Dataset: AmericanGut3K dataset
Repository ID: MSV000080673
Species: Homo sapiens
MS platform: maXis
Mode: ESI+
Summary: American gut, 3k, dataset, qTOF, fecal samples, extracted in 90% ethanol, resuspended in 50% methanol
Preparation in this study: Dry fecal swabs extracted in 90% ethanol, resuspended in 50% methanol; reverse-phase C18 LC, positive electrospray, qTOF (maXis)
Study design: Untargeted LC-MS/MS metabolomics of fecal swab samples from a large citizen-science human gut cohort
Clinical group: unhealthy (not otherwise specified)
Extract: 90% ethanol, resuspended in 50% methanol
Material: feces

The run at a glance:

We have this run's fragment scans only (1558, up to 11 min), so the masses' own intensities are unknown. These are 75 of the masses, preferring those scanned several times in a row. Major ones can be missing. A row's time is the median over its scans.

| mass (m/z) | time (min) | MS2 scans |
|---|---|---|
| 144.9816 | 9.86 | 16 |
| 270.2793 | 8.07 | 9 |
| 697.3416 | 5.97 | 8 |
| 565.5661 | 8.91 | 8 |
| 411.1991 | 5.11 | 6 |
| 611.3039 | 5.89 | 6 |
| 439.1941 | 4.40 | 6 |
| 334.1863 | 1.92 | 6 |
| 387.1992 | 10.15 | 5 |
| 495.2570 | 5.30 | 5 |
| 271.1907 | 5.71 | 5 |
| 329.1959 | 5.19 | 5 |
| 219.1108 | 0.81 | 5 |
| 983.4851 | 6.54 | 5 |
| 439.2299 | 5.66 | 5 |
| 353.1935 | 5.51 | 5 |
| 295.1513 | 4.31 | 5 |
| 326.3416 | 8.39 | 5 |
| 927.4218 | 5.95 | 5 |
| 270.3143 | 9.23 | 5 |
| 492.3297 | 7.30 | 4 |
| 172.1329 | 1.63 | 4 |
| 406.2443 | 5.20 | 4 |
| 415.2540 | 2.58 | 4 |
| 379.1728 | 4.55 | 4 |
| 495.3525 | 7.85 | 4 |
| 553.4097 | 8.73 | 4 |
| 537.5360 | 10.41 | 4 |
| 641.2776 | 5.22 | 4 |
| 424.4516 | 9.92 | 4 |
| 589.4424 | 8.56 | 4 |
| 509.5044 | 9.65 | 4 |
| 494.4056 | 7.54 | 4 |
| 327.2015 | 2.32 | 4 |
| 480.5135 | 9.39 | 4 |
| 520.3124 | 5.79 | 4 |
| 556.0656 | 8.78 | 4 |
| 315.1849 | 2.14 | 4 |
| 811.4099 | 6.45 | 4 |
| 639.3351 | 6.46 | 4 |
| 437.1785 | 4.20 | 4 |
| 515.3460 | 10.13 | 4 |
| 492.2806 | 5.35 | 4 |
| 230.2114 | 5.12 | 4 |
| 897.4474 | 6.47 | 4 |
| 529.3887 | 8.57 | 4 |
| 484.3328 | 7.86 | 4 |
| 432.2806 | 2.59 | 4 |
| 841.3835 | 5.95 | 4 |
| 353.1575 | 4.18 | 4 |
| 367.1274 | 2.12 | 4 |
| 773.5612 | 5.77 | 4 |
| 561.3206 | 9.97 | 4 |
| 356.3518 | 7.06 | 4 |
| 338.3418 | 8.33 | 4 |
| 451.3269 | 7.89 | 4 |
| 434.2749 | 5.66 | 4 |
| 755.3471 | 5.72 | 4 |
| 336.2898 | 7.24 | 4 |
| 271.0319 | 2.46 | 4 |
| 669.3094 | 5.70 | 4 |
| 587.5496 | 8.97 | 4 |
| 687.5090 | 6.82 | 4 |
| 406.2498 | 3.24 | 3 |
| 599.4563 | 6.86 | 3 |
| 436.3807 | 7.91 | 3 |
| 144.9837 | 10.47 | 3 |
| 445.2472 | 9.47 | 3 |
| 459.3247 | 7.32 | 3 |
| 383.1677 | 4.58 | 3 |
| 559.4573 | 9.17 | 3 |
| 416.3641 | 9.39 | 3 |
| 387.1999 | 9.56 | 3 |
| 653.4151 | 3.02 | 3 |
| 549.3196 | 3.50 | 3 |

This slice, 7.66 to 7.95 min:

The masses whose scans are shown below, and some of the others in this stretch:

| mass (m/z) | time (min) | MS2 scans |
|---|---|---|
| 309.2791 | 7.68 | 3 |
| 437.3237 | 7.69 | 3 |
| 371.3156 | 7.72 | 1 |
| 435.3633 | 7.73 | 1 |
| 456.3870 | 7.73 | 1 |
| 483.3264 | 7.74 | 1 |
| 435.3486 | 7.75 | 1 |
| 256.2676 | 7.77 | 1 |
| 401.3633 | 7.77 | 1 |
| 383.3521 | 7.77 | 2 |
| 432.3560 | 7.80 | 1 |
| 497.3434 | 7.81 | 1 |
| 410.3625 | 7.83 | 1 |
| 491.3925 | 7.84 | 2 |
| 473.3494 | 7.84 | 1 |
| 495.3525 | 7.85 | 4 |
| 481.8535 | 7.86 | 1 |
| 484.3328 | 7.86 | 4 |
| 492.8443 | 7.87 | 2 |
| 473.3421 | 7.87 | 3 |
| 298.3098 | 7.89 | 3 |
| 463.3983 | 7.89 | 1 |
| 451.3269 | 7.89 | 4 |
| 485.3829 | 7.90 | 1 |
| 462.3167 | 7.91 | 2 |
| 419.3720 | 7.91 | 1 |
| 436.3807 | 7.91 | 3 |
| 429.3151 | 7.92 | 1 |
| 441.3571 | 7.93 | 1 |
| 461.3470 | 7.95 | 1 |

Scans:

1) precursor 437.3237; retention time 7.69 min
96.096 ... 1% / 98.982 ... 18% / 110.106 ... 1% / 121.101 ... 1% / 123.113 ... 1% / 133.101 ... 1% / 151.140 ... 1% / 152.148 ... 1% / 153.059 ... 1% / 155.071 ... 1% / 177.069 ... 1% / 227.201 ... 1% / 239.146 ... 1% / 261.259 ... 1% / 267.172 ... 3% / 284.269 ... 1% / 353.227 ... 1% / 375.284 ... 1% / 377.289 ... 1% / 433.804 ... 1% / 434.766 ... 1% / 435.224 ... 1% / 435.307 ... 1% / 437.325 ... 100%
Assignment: Tentative composition C24H46NaO5+. This ion alone may not settle the call.

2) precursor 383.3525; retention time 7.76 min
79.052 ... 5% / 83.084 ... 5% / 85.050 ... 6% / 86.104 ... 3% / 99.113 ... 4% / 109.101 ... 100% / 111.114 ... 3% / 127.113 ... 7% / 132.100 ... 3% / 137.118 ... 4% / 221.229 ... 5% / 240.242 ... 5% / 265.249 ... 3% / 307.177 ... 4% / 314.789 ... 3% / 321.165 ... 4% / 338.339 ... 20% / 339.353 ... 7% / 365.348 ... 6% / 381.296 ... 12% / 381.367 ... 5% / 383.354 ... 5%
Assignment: Composition C24H47O3+; not identified further. A better scan would help confirm this. Estimated probability 0.94.
Annotated peaks:
- 109.101: C8H13+
- 383.354: C24H47O3+ precursor

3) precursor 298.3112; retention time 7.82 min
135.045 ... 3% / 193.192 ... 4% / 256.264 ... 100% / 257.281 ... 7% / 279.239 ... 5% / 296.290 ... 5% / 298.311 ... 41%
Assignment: Likely formula C19H39NO ([M+H]+, ion C19H40NO+). A better scan would help confirm this. Estimated probability 0.80.
Annotated peaks:
- 256.264: C16H34NO+
- 298.311: C19H40NO+ precursor

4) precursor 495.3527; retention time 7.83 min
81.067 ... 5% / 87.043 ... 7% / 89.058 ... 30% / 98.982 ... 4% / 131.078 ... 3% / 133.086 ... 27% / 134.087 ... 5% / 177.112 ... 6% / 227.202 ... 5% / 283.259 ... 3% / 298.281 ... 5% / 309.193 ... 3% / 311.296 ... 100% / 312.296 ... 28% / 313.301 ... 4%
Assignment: Tentative composition C24H52N2O6P+. A better scan would help confirm this. Estimated probability 0.68.
Annotated peaks:
- 311.296: C20H39O2+

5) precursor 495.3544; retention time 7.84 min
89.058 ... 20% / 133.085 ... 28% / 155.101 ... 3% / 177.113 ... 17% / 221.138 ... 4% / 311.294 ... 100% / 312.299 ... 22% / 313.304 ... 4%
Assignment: Tentative composition C24H52N2O6P+. A better scan would help confirm this. Estimated probability 0.71.
Annotated peaks:
- 311.294: C20H39O2+

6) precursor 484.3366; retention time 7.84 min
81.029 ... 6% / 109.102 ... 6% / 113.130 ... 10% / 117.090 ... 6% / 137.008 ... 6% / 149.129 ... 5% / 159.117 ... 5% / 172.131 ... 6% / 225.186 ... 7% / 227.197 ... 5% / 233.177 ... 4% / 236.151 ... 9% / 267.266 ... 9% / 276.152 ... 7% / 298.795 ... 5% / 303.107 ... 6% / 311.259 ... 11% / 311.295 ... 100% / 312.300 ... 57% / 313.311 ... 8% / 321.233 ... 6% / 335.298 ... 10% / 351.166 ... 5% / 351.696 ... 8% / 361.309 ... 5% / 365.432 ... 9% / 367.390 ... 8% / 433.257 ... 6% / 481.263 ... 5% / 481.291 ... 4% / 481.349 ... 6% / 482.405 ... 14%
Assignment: Small ions: 159.117 C12H15+, 109.102 C8H13+.

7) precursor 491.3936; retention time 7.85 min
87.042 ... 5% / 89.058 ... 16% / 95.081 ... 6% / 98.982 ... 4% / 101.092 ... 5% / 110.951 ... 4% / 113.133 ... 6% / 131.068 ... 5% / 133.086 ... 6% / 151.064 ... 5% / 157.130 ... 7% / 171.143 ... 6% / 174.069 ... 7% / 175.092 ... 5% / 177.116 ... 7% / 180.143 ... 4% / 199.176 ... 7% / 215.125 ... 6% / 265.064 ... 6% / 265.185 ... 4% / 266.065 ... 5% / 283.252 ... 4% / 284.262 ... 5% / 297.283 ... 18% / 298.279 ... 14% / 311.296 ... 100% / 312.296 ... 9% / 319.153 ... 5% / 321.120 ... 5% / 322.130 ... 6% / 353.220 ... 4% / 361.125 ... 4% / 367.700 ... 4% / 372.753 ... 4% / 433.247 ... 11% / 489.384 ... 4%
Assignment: Tentative composition C27H55O7+. Estimated probability 0.65.
Possible structures for C27H54O7 [M+H]+ (probability):
- 2-[2,3-bis(2-hydroxyethoxy)propoxy]ethyl octadecanoate, CCCCCCCCCCCCCCCCCC(=O)OCCOCC(COCCO)OCCO, p=13%
- CCCCCCCCCCCCCCCOCCOCCOCCOCCOCCOC(C)=O, p=6%
- CCCCCCCCCCCCCCCOCCOCCOCCOCCOCCC(=O)OC, p=3%
- none of these, p=78%
Annotated peaks:
- 113.133: C8H17+
- 311.296: C20H39O2+

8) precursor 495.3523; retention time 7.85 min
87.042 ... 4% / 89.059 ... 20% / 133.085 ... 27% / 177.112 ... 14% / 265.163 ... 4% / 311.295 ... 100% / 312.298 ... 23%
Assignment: Tentative composition C24H52N2O6P+. A better scan would help confirm this. Estimated probability 0.68.
Annotated peaks:
- 311.295: C20H39O2+

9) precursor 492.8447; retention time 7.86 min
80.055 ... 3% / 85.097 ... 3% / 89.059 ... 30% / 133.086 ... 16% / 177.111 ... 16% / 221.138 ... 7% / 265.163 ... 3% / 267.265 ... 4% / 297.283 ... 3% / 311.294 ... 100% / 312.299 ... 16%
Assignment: Small ions: 133.086 C6H13O3+, 89.059 C4H9O2+.

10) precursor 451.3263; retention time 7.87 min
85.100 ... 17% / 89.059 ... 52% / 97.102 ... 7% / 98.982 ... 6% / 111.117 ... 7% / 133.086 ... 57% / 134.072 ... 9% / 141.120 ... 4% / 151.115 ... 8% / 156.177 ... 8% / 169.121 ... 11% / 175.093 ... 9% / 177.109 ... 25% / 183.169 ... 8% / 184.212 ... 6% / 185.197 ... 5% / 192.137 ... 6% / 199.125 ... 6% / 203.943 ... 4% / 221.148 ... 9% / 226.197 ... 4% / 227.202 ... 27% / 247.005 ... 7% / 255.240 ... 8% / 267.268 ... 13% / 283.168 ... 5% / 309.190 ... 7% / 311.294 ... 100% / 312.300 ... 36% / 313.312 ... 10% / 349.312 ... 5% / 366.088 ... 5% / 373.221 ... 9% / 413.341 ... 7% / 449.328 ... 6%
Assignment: Small ions: 111.117 C8H15+, 89.059 C4H9O2+, 85.100 C6H13+. Candidate ion formulas, none certain: C23H47O8+, score 0.32.

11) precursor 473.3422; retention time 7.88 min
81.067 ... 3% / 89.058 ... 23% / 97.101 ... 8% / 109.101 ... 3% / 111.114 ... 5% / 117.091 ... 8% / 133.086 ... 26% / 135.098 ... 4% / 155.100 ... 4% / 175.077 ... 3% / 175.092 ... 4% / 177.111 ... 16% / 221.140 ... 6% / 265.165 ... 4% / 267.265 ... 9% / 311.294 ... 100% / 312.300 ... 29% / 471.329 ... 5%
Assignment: Small ions: 117.091 C6H13O2+, 97.101 C7H13+.

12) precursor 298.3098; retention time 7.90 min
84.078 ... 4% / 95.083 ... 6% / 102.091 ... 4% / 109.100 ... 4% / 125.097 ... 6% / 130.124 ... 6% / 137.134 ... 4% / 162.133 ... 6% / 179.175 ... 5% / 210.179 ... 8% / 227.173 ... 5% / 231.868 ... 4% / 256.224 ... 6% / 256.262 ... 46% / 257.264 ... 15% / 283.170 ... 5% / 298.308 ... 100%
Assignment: Likely formula C19H39NO ([M+H]+, ion C19H40NO+).

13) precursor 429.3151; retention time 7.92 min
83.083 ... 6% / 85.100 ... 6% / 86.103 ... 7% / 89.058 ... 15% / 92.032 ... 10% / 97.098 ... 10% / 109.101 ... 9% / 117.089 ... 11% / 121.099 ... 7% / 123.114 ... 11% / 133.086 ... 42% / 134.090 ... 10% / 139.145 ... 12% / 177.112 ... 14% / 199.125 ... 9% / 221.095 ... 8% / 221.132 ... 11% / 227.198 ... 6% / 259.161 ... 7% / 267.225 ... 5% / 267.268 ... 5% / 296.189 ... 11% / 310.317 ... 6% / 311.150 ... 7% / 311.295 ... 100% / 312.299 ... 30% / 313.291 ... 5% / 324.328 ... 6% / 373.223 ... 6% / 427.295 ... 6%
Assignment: Small ions: 133.086 C6H13O3+, 109.101 C8H13+.

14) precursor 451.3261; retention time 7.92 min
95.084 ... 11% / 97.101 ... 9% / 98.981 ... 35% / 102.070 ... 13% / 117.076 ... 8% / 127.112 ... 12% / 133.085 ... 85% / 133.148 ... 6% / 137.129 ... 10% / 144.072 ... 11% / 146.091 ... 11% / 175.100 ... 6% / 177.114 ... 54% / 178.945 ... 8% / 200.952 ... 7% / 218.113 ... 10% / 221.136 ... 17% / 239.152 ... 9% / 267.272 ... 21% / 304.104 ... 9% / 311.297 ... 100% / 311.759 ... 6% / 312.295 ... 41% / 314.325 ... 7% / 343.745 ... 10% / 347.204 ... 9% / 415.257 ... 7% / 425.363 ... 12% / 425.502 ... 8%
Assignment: Small ions: 146.091 C5H12N3O2+, 127.112 C8H15O+, 97.101 C7H13+.

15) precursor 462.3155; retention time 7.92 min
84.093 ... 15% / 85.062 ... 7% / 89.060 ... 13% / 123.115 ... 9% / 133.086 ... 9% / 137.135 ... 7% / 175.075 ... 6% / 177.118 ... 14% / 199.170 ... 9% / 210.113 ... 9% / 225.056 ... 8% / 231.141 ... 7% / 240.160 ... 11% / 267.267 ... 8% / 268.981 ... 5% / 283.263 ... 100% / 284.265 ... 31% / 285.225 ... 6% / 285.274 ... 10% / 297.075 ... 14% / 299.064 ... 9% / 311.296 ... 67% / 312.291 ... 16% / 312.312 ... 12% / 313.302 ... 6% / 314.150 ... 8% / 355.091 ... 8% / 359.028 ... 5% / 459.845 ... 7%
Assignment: Small ions: 133.086 C6H13O3+, 89.060 C4H9O2+.

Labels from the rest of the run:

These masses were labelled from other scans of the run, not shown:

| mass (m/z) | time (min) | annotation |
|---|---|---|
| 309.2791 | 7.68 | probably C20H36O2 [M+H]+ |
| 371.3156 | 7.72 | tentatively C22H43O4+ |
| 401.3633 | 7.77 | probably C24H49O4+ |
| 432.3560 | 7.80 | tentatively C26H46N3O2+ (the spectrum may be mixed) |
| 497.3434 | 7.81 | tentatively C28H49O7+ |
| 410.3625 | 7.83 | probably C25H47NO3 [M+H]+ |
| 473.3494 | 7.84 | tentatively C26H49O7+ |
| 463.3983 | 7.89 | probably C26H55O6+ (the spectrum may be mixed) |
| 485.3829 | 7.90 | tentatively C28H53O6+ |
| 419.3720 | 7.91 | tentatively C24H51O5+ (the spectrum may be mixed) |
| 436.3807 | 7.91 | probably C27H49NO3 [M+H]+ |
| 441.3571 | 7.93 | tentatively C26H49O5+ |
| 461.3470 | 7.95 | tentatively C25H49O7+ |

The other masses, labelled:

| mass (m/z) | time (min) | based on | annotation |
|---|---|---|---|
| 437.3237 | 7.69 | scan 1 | tentatively C24H46NaO5+ |
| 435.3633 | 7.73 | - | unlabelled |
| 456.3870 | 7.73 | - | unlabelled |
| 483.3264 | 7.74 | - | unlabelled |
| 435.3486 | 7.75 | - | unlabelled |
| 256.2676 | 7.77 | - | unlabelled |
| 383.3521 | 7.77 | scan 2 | probably C24H47O3+ |
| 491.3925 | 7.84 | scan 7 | tentatively C27H55O7+ |
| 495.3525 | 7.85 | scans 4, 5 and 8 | tentatively C24H52N2O6P+ |
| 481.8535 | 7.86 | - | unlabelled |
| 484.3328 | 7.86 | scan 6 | unlabelled |
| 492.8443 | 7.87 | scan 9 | unlabelled |
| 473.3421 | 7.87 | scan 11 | unlabelled |
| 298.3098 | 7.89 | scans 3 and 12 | probably C19H39NO [M+H]+ |
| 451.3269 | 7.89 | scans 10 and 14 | unlabelled |
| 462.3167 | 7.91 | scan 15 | unlabelled |
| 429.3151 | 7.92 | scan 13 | unlabelled |